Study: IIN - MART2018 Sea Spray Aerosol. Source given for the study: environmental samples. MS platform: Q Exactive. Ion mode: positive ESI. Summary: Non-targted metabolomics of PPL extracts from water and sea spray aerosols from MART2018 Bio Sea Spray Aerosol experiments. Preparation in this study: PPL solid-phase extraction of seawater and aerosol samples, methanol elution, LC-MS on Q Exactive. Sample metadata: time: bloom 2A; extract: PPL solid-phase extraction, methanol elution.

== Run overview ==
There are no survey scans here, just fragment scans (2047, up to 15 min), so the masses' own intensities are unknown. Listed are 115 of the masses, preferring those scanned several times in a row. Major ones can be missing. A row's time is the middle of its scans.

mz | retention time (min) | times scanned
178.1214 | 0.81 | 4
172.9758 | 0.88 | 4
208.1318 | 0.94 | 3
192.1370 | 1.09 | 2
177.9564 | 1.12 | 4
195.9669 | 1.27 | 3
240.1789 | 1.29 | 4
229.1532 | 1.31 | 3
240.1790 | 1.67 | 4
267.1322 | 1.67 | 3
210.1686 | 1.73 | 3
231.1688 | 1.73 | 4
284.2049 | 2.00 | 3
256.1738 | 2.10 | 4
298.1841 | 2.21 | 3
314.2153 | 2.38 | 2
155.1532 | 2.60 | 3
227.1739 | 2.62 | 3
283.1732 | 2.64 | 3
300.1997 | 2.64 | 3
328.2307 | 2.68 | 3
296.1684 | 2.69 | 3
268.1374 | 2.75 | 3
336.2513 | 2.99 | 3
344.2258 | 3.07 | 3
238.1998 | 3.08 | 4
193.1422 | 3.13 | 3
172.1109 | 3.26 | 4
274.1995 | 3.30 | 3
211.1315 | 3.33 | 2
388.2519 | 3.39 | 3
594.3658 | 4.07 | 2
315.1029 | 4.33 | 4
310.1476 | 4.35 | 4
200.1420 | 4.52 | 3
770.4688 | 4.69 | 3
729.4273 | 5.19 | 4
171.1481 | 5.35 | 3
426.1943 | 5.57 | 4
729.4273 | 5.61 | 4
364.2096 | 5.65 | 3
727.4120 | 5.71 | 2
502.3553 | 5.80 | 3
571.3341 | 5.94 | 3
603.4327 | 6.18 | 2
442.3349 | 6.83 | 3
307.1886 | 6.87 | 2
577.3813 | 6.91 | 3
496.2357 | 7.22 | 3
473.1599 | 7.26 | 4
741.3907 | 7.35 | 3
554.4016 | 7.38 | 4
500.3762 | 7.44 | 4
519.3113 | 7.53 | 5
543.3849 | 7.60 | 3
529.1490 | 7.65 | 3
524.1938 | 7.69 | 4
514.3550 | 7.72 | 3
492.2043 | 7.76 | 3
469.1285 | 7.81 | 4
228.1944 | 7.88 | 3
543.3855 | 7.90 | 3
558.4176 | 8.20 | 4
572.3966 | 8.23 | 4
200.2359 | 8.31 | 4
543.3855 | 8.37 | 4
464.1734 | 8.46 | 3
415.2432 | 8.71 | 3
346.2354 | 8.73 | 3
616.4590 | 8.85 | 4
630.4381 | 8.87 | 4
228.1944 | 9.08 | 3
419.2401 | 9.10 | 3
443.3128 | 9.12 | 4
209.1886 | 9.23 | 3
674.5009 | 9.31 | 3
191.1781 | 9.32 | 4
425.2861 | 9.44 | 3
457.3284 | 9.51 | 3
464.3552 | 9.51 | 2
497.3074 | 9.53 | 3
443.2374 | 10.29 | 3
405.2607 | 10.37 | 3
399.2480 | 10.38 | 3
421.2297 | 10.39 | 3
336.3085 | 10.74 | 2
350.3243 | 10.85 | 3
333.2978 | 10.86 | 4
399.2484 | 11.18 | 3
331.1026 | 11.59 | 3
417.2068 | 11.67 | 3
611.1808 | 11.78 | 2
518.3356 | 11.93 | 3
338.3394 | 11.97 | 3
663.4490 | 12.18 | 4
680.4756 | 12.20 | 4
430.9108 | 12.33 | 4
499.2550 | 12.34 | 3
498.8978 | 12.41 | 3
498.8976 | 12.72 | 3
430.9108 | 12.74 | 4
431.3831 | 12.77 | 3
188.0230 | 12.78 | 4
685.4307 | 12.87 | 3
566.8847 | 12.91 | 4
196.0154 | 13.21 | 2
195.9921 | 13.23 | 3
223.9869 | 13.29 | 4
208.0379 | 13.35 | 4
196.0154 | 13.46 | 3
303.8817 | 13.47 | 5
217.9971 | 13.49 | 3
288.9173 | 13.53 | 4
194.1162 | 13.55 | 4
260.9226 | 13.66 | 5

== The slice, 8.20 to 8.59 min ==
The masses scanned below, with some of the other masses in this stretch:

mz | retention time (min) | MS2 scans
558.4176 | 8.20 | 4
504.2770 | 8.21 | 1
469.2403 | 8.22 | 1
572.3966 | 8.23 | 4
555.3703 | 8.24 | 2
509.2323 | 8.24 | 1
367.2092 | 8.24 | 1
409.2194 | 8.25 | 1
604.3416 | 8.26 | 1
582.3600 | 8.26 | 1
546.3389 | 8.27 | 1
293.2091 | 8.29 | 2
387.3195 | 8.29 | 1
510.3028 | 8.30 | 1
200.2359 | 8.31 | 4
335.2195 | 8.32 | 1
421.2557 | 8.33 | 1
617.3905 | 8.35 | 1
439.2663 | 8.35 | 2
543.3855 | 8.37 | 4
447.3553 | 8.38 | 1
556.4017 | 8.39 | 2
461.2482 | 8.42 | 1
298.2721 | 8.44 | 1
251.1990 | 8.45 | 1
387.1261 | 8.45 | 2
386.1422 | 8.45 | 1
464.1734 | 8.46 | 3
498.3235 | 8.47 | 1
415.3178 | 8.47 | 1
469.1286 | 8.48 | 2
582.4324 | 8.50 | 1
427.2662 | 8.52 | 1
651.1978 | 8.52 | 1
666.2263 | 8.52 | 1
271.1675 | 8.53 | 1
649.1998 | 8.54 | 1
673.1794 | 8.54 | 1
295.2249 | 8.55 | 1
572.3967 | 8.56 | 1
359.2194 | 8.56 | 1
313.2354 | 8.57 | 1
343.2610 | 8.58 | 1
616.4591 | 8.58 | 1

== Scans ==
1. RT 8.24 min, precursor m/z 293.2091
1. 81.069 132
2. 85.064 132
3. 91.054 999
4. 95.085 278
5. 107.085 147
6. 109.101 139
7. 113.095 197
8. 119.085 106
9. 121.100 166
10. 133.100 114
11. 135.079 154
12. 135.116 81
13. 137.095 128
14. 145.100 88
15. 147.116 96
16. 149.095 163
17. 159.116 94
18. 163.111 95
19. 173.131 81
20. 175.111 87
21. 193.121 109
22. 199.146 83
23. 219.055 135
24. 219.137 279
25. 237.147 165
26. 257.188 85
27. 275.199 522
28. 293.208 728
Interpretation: Ion formula C18H29O3+; adduct and structure open. Estimated probability 1.00.
Annotated peaks: 293.208 C18H29O3+ (precursor); 275.199 C18H27O2+; 257.188 C18H25O+; 237.147 C14H21O3+; 219.137 C14H19O2+; 199.146 C15H19+; 193.121 C12H17O2+; 175.111 C12H15O+; 173.131 C13H17+; 163.111 C11H15O+; 159.116 C12H15+; 149.095 C10H13O+; 147.116 C11H15+; 145.100 C11H13+; 137.095 C9H13O+; 135.116 C10H15+; 135.079 C9H11O+; 133.100 C10H13+; 121.100 C9H13+; 119.085 C9H11+; 113.095 C7H13O+; 109.101 C8H13+; 107.085 C8H11+; 95.085 C7H11+; 91.054 C7H7+; 85.064 C5H9O+; 81.069 C6H9+

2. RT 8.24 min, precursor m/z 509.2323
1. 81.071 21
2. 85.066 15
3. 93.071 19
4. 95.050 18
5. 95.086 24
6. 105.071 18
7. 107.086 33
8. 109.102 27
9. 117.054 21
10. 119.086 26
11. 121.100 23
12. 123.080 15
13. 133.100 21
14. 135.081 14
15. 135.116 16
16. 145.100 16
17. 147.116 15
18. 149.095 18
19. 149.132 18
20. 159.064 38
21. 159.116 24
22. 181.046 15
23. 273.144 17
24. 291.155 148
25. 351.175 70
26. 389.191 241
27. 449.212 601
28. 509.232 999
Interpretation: Ion C24H38NaO10+, likely [M+Na]+ of C24H38O10; structure open. Estimated probability 0.99.
Annotated peaks: 509.232 C24H38NaO10+ (precursor); 449.212 C22H34NaO8+; 389.191 C20H30NaO6+; 351.175 C17H28NaO6+; 291.155 C15H24NaO4+; 159.064 C7H11O4+

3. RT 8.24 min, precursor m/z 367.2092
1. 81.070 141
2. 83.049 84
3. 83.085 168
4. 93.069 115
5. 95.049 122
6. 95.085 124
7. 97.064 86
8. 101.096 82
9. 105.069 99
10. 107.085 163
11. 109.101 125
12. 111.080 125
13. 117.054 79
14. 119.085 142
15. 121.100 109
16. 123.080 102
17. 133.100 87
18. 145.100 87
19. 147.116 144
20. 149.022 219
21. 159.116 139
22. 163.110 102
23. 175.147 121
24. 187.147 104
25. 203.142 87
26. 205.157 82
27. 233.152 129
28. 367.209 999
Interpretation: Ion C20H31O6+, likely [M+H]+ of C20H30O6; structure open. Estimated probability 0.83.
Annotated peaks: 367.209 C20H31O6+ (precursor); 233.152 C15H21O2+; 205.157 C14H21O+; 203.142 C14H19O+; 187.147 C14H19+; 175.147 C13H19+; 163.110 C11H15O+; 159.116 C12H15+; 149.022 C8H5O3+; 147.116 C11H15+; 145.100 C11H13+; 133.100 C10H13+; 123.080 C8H11O+; 121.100 C9H13+; 119.085 C9H11+; 117.054 C5H9O3+; 111.080 C7H11O+; 109.101 C8H13+; 107.085 C8H11+; 105.069 C8H9+; 101.096 C6H13O+; 97.064 C6H9O+; 95.085 C7H11+; 95.049 C6H7O+; 93.069 C7H9+; 83.085 C6H11+; 83.049 C5H7O+; 81.070 C6H9+

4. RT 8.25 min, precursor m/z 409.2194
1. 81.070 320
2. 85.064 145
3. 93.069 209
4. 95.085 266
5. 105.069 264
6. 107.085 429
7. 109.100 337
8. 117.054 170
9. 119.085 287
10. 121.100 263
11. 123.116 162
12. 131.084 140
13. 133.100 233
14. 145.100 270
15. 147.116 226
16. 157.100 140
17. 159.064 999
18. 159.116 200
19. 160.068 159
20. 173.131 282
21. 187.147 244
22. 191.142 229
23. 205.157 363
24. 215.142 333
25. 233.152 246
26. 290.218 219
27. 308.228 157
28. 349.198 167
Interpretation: Ion formula C22H33O7+; adduct and structure open. Estimated probability 0.98.
Annotated peaks: 349.198 C20H29O5+; 233.152 C15H21O2+; 215.142 C15H19O+; 205.157 C14H21O+; 191.142 C13H19O+; 187.147 C14H19+; 173.131 C13H17+; 159.116 C12H15+; 159.064 C7H11O4+; 157.100 C12H13+; 147.116 C11H15+; 145.100 C11H13+; 133.100 C10H13+; 131.084 C10H11+; 123.116 C9H15+; 121.100 C9H13+; 119.085 C9H11+; 117.054 C5H9O3+; 109.100 C8H13+; 107.085 C8H11+; 105.069 C8H9+; 95.085 C7H11+; 93.069 C7H9+; 85.064 C5H9O+; 81.070 C6H9+

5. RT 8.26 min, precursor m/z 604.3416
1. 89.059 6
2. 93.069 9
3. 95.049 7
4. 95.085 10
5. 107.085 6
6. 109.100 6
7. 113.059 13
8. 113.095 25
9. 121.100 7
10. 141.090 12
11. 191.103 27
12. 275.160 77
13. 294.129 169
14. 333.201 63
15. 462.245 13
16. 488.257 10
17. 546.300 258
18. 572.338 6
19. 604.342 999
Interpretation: Ion formula C31H51NNaO9+; adduct and structure open. This ion alone may not settle the call. Estimated probability 0.91.
Annotated peaks: 604.342 C31H51NNaO9+ (precursor); 546.300 C28H45NNaO8+; 462.245 C25H36NO7+; 333.201 C18H30NaO4+; 294.129 C13H21NNaO5+; 275.160 C15H24NaO3+; 191.103 C10H16NaO2+; 141.090 C8H13O2+; 113.095 C7H13O+; 113.059 C6H9O2+

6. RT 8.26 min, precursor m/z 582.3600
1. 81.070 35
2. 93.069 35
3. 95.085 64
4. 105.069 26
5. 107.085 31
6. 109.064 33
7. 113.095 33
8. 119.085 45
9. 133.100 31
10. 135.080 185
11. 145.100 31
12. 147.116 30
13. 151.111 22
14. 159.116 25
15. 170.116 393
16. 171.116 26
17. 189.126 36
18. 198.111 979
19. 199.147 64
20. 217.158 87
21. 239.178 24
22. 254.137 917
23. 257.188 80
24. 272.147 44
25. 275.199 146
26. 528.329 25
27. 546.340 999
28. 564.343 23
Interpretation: Ion formula C31H52NO9+; adduct and structure open. Estimated probability 0.93.
Annotated peaks: 546.340 C31H48NO7+; 275.199 C18H27O2+; 272.147 C13H22NO5+; 257.188 C18H25O+; 254.137 C13H20NO4+; 217.158 C15H21O+; 199.147 C15H19+; 198.111 C10H16NO3+; 170.116 C9H16NO2+; 135.080 C9H11O+; 119.085 C9H11+; 95.085 C7H11+

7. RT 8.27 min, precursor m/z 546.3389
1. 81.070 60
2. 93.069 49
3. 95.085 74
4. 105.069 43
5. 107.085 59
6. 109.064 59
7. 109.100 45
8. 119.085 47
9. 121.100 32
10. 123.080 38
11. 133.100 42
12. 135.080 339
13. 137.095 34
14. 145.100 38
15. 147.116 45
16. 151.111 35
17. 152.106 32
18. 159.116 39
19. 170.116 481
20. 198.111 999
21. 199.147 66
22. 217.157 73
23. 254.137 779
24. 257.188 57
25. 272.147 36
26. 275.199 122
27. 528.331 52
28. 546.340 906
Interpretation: Formula only (level 4): ion C31H48NO7+; adduct uncertain.
Annotated peaks: 546.340 C31H48NO7+ (precursor); 275.199 C18H27O2+; 257.188 C18H25O+; 254.137 C13H20NO4+; 217.157 C15H21O+; 199.147 C15H19+; 198.111 C10H16NO3+; 170.116 C9H16NO2+; 147.116 C11H15+; 135.080 C9H11O+; 133.100 C10H13+; 119.085 C9H11+; 109.100 C8H13+; 109.064 C7H9O+; 107.085 C8H11+; 105.069 C8H9+; 95.085 C7H11+; 93.069 C7H9+; 81.070 C6H9+

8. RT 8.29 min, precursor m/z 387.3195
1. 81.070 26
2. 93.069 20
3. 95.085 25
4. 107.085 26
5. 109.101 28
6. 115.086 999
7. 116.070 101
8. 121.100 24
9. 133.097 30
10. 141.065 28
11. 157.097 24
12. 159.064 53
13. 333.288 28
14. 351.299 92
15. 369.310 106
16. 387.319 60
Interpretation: Tentatively 3-hydroxyhexadecanoyl ornithine, CCCCCCCCCCCCCC(O)CC(=O)NC(CCCN)C(=O)O or a related isomer (C21H42N2O4, [M+H]+). Estimated probability 0.61.
Annotated peaks: 387.319 C21H43N2O4+ (precursor); 369.310 C21H41N2O3+; 351.299 C21H39N2O2+; 159.064 C7H11O4+; 116.070 C5H10NO2+; 115.086 C5H11N2O+

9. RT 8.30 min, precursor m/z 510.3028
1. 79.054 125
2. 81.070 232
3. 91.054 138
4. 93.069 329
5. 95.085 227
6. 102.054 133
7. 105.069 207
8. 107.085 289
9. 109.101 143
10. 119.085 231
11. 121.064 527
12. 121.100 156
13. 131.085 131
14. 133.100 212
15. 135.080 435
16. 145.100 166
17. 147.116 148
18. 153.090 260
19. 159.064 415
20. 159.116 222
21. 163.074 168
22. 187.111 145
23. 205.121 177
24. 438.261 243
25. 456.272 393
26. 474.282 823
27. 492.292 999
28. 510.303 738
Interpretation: Ion formula C27H44NO8+; adduct and structure open. Estimated probability 1.00.
Annotated peaks: 510.303 C27H44NO8+ (precursor); 492.292 C27H42NO7+; 474.282 C27H40NO6+; 456.272 C27H38NO5+; 438.261 C27H36NO4+; 205.121 C13H17O2+; 187.111 C13H15O+; 163.074 C10H11O2+; 159.116 C12H15+; 159.064 C7H11O4+; 153.090 C9H13O2+; 147.116 C11H15+; 145.100 C11H13+; 135.080 C9H11O+; 133.100 C10H13+; 131.085 C10H11+; 121.100 C9H13+; 121.064 C8H9O+; 119.085 C9H11+; 109.101 C8H13+; 107.085 C8H11+; 105.069 C8H9+; 102.054 C4H8NO2+; 95.085 C7H11+; 93.069 C7H9+; 91.054 C7H7+; 81.070 C6H9+; 79.054 C6H7+

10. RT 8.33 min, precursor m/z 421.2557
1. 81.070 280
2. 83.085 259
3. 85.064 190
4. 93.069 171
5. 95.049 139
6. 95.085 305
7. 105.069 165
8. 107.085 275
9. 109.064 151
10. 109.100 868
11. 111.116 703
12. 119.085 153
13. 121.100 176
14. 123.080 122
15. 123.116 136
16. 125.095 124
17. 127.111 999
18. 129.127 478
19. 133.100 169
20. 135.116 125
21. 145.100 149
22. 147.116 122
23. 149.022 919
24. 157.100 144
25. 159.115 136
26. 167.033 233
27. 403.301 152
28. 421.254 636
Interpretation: Ion formula C24H37O6+; adduct and structure open. Estimated probability 0.94.
Annotated peaks: 421.254 C24H37O6+ (precursor); 167.033 C8H7O4+; 159.115 C12H15+; 157.100 C12H13+; 149.022 C8H5O3+; 147.116 C11H15+; 145.100 C11H13+; 135.116 C10H15+; 133.100 C10H13+; 129.127 C8H17O+; 127.111 C8H15O+; 125.095 C8H13O+; 123.116 C9H15+; 123.080 C8H11O+; 121.100 C9H13+; 119.085 C9H11+; 111.116 C8H15+; 109.100 C8H13+; 109.064 C7H9O+; 107.085 C8H11+; 105.069 C8H9+; 95.085 C7H11+; 95.049 C6H7O+; 93.069 C7H9+; 85.064 C5H9O+; 83.085 C6H11+; 81.070 C6H9+

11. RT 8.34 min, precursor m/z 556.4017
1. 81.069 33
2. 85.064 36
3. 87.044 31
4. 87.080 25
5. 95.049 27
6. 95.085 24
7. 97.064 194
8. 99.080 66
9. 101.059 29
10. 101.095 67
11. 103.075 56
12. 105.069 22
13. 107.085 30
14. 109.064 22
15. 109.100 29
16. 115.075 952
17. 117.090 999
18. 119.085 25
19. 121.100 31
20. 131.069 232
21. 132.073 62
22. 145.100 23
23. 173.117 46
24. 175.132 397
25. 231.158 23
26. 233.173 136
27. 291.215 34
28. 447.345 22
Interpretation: Ion C27H58NO10+, likely [M+NH4]+ of C27H54O10; structure open. Estimated probability 0.93.
Annotated peaks: 233.173 C12H25O4+; 175.132 C9H19O3+; 173.117 C9H17O3+; 131.069 C6H11O3+; 117.090 C6H13O2+; 115.075 C6H11O2+; 103.075 C5H11O2+; 101.095 C6H13O+; 99.080 C6H11O+; 97.064 C6H9O+

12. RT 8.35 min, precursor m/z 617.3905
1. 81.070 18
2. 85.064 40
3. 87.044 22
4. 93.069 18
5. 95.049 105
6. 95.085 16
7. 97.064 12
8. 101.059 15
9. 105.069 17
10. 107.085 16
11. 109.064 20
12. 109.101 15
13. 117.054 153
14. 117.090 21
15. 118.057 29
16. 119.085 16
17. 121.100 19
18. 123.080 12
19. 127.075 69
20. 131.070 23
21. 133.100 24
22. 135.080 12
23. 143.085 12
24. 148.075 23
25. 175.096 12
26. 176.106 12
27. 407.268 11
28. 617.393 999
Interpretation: Small ions: 143.085 C11H11+, 135.080 C9H11O+, 133.100 C10H13+, 131.070 C6H11O3+, 127.075 C7H11O2+, 123.080 C8H11O+, 121.100 C9H13+, 119.085 C9H11+, 117.090 C6H13O2+, 117.054 C5H9O3+, 109.101 C8H13+, 109.064 C7H9O+, 107.085 C8H11+, 105.069 C8H9+, 101.059 C5H9O2+, 97.064 C6H9O+, 95.085 C7H11+, 95.049 C6H7O+, 93.069 C7H9+, 87.044 C4H7O2+, 85.064 C5H9O+, 81.070 C6H9+. Candidate ion formulas, none certain: C38H53N2O5+ 0.39. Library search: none.

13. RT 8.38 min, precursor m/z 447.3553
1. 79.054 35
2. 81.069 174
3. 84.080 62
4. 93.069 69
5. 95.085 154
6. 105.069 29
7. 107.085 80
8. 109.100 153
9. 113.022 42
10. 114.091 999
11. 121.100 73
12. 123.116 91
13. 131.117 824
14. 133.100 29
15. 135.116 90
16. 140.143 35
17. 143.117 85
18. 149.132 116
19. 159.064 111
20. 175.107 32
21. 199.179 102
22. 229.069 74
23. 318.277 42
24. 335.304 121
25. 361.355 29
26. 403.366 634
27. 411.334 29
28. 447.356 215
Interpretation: Ion C27H47N2O3+, likely [M+H]+ of C27H46N2O3; structure open. Estimated probability 0.98.
Annotated peaks: 447.356 C27H47N2O3+ (precursor); 403.366 C26H47N2O+; 335.304 C21H39N2O+; 318.277 C21H36NO+; 199.179 C11H23N2O+; 149.132 C11H17+; 143.117 C7H15N2O+; 135.116 C10H15+; 131.117 C6H15N2O+; 123.116 C9H15+; 121.100 C9H13+; 114.091 C6H12NO+; 113.022 C5H5O3+; 109.100 C8H13+; 107.085 C8H11+; 95.085 C7H11+; 93.069 C7H9+; 84.080 C5H10N+; 81.069 C6H9+

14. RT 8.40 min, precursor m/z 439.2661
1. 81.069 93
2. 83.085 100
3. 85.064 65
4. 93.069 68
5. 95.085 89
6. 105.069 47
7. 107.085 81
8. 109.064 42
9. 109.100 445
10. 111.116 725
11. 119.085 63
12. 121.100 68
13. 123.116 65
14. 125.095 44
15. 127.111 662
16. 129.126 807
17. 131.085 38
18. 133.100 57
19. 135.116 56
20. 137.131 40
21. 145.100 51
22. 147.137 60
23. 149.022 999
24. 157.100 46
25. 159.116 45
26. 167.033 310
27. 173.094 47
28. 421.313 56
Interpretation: Ion C24H39O7+, likely [M+H]+ of C24H38O7; structure open. Estimated probability 0.98.
Annotated peaks: 173.094 C12H13O+; 167.033 C8H7O4+; 159.116 C12H15+; 157.100 C12H13+; 149.022 C8H5O3+; 147.137 C8H19O2+; 145.100 C11H13+; 135.116 C10H15+; 133.100 C10H13+; 129.126 C8H17O+; 127.111 C8H15O+; 125.095 C8H13O+; 123.116 C9H15+; 121.100 C9H13+; 119.085 C9H11+; 111.116 C8H15+; 109.100 C8H13+; 109.064 C7H9O+; 107.085 C8H11+; 105.069 C8H9+; 95.085 C7H11+; 93.069 C7H9+; 85.064 C5H9O+; 83.085 C6H11+; 81.069 C6H9+

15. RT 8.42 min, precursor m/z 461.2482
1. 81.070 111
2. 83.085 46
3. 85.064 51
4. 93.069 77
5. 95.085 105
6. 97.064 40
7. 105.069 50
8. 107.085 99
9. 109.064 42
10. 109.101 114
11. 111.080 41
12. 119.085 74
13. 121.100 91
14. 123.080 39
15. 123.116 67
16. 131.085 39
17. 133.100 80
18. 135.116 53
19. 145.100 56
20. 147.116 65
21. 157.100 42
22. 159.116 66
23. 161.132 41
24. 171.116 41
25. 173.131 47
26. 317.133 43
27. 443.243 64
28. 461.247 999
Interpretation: Appears at about the same time as scan 14, and together they fit one molecule, C24H38O7, as [M+H]+ there and [M+Na]+ here. That would make the ion C24H38NaO7+.
Annotated peaks: 461.247 C24H38NaO7+ (precursor); 173.131 C13H17+; 171.116 C13H15+; 161.132 C12H17+; 159.116 C12H15+; 157.100 C12H13+; 147.116 C11H15+; 145.100 C11H13+; 135.116 C10H15+; 133.100 C10H13+; 131.085 C10H11+; 123.116 C9H15+; 123.080 C8H11O+; 121.100 C9H13+; 119.085 C9H11+; 111.080 C7H11O+; 109.101 C8H13+; 109.064 C7H9O+; 107.085 C8H11+; 105.069 C8H9+; 97.064 C6H9O+; 95.085 C7H11+; 93.069 C7H9+; 85.064 C5H9O+; 83.085 C6H11+; 81.070 C6H9+

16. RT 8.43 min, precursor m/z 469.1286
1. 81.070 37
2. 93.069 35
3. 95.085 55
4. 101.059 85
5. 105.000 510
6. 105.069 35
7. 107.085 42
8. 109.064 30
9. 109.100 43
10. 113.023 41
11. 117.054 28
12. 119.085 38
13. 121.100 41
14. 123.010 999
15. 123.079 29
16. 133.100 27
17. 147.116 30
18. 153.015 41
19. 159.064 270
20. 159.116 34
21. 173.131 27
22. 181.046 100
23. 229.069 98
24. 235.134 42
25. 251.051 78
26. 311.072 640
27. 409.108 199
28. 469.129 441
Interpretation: Ion formula C19H26NaO12+; adduct and structure open. This scan alone may not settle the call.

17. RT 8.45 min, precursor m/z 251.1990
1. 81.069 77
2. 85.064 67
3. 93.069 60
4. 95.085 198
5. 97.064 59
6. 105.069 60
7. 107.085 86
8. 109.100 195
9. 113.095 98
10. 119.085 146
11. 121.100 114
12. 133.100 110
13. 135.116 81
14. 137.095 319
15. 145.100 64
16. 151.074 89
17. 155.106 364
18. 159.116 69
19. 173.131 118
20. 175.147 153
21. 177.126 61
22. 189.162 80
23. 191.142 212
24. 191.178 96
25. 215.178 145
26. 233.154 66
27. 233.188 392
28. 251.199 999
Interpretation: Ion formula C16H27O2+; adduct and structure open. Estimated probability 1.00.
Annotated peaks: 251.199 C16H27O2+ (precursor); 233.188 C16H25O+; 215.178 C16H23+; 191.178 C14H23+; 191.142 C13H19O+; 189.162 C14H21+; 177.126 C12H17O+; 175.147 C13H19+; 173.131 C13H17+; 155.106 C9H15O2+; 151.074 C9H11O2+; 137.095 C9H13O+; 135.116 C10H15+; 133.100 C10H13+; 121.100 C9H13+; 119.085 C9H11+; 113.095 C7H13O+; 109.100 C8H13+; 107.085 C8H11+; 105.069 C8H9+; 97.064 C6H9O+; 95.085 C7H11+; 93.069 C7H9+; 85.064 C5H9O+; 81.069 C6H9+

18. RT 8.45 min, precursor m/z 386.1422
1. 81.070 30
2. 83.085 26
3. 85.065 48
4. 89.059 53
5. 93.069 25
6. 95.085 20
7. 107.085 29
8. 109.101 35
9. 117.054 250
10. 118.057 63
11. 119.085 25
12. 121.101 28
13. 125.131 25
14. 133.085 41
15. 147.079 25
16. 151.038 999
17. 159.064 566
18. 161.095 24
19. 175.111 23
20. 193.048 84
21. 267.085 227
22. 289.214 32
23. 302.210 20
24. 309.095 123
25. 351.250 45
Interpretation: Ion C17H24NO9+, likely [M+NH4]+ of C17H20O9; structure open. Estimated probability 1.00.
Annotated peaks: 309.095 C15H17O7+; 267.085 C13H15O6+; 193.048 C10H9O4+; 159.064 C7H11O4+; 151.038 C8H7O3+; 133.085 C6H13O3+; 117.054 C5H9O3+; 89.059 C4H9O2+; 85.065 C5H9O+

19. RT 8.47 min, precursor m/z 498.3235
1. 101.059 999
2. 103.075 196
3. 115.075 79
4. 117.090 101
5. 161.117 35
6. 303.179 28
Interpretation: Ion C23H48NO10+, likely [M+NH4]+ of C23H44O10; structure open. Estimated probability 0.74.
Annotated peaks: 117.090 C6H13O2+; 115.075 C6H11O2+; 103.075 C5H11O2+; 101.059 C5H9O2+

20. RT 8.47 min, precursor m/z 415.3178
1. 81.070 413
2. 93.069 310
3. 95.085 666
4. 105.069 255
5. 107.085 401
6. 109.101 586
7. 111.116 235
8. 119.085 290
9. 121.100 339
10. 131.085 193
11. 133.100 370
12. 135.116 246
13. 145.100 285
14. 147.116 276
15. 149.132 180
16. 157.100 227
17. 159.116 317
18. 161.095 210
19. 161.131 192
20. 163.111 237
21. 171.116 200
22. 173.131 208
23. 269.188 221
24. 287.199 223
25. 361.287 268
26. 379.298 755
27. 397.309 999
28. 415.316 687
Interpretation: Ion formula C27H43O3+; adduct and structure open. Estimated probability 1.00.
Annotated peaks: 415.316 C27H43O3+ (precursor); 379.298 C27H39O+; 361.287 C27H37+; 287.199 C19H27O2+; 269.188 C19H25O+; 173.131 C13H17+; 171.116 C13H15+; 163.111 C11H15O+; 161.131 C12H17+; 161.095 C11H13O+; 159.116 C12H15+; 157.100 C12H13+; 149.132 C11H17+; 147.116 C11H15+; 145.100 C11H13+; 135.116 C10H15+; 133.100 C10H13+; 131.085 C10H11+; 121.100 C9H13+; 119.085 C9H11+; 111.116 C8H15+; 109.101 C8H13+; 107.085 C8H11+; 105.069 C8H9+; 95.085 C7H11+; 93.069 C7H9+; 81.070 C6H9+

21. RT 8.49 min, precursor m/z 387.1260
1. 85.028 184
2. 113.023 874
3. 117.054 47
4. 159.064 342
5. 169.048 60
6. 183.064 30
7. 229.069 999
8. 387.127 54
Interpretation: Best ion formula, uncertain: C17H23O10+. Estimated probability 0.72.
Annotated peaks: 387.127 C17H23O10+ (precursor); 229.069 C10H13O6+; 169.048 C8H9O4+; 159.064 C7H11O4+; 117.054 C5H9O3+; 113.023 C5H5O3+; 85.028 C4H5O2+

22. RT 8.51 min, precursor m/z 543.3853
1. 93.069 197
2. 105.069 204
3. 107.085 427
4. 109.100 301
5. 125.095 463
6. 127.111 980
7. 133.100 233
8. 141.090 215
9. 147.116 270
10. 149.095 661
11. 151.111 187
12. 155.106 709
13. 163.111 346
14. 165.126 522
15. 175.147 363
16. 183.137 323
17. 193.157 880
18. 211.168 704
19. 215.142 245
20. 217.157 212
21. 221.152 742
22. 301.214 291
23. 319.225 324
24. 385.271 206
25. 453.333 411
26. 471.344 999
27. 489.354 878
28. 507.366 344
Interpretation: Ion C30H55O8+, likely [M+H]+ of C30H54O8; structure open. Estimated probability 0.93. Class: Prenol lipids.
Annotated peaks: 507.366 C30H51O6+; 489.354 C30H49O5+; 471.344 C30H47O4+; 453.333 C30H45O3+; 221.152 C14H21O2+; 217.157 C15H21O+; 215.142 C15H19O+; 211.168 C13H23O2+; 193.157 C13H21O+; 183.137 C11H19O2+; 175.147 C13H19+; 165.126 C11H17O+; 163.111 C11H15O+; 155.106 C9H15O2+; 151.111 C10H15O+; 149.095 C10H13O+; 147.116 C11H15+; 141.090 C8H13O2+; 133.100 C10H13+; 127.111 C8H15O+; 125.095 C8H13O+; 109.100 C8H13+; 107.085 C8H11+; 105.069 C8H9+; 93.069 C7H9+

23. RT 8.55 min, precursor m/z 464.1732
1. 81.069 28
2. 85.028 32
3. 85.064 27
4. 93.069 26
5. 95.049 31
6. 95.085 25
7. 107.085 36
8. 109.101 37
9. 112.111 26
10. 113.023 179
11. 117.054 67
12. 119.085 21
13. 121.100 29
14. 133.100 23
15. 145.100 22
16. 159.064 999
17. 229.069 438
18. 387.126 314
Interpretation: Ion C19H30NO12+, likely [M+NH4]+ of C19H26O12; structure open. Estimated probability 0.97.
Annotated peaks: 387.126 C17H23O10+; 229.069 C10H13O6+; 159.064 C7H11O4+; 117.054 C5H9O3+; 113.023 C5H5O3+

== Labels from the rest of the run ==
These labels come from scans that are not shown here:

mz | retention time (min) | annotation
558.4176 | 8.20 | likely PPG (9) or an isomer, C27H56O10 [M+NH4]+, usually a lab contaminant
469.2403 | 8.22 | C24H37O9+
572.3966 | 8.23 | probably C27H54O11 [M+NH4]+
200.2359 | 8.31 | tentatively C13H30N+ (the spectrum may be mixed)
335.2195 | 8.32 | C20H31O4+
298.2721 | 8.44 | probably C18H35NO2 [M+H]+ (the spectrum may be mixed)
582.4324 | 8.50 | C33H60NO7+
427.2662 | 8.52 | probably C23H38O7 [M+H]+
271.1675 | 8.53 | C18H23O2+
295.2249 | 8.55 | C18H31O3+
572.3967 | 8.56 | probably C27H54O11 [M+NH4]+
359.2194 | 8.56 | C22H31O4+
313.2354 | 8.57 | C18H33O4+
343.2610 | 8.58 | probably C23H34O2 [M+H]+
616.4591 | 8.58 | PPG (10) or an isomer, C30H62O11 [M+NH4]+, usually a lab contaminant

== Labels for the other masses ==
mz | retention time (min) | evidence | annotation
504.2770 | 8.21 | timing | probably [M+NH4]+ of the molecule that gives 509.2323 (C24H38O10)
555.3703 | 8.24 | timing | probably [M+H]+ of the molecule that gives 572.3966 (C27H54O11)
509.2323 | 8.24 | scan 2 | probably C24H38O10 [M+Na]+
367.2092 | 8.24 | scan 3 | probably C20H30O6 [M+H]+
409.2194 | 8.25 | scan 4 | C22H33O7+
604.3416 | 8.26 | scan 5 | probably C31H51NNaO9+
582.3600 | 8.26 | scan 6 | C31H52NO9+
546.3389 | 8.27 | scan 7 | C31H48NO7+
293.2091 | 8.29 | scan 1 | C18H29O3+
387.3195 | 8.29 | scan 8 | tentatively 3-hydroxyhexadecanoyl ornithine or an isomer, C21H42N2O4 [M+H]+
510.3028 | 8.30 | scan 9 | C27H44NO8+
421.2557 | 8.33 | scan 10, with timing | probably [M+H-H2O]+ of the molecule that gives 439.2663 (C24H38O7)
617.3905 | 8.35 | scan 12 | no label
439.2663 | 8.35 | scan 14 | probably C24H38O7 [M+H]+
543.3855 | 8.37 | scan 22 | probably C30H54O8 [M+H]+
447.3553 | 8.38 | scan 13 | probably C27H46N2O3 [M+H]+
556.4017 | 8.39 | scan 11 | probably C27H54O10 [M+NH4]+
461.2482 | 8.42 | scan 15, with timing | probably [M+Na]+ of the molecule that gives 439.2663 (C24H38O7)
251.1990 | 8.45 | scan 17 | C16H27O2+
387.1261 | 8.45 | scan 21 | tentatively C17H23O10+
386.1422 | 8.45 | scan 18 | probably C17H20O9 [M+NH4]+
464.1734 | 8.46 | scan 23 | probably C19H26O12 [M+NH4]+
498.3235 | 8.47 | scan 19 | probably C23H44O10 [M+NH4]+
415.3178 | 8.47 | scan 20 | C27H43O3+
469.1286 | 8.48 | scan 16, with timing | probably [M+Na]+ of the molecule that gives 464.1734 (C19H26O12)
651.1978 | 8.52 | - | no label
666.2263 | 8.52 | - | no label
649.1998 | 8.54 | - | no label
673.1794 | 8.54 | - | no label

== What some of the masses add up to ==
- At 8.23 min, 2 masses probably come from one molecule, C27H54O11: 572.3966 [M+NH4]+ and 555.3703 [M+H]+.
- At 8.24 min, 2 masses probably come from one molecule, C24H38O10: 509.2323 [M+Na]+ and 504.2770 [M+NH4]+.
- At 8.35 min, 3 masses probably come from one molecule, C24H38O7: 439.2663 [M+H]+, 461.2482 [M+Na]+ and 421.2557 [M+H-H2O]+.
- At 8.46 min, 2 masses probably come from one molecule, C19H26O12: 464.1734 [M+NH4]+ and 469.1286 [M+Na]+.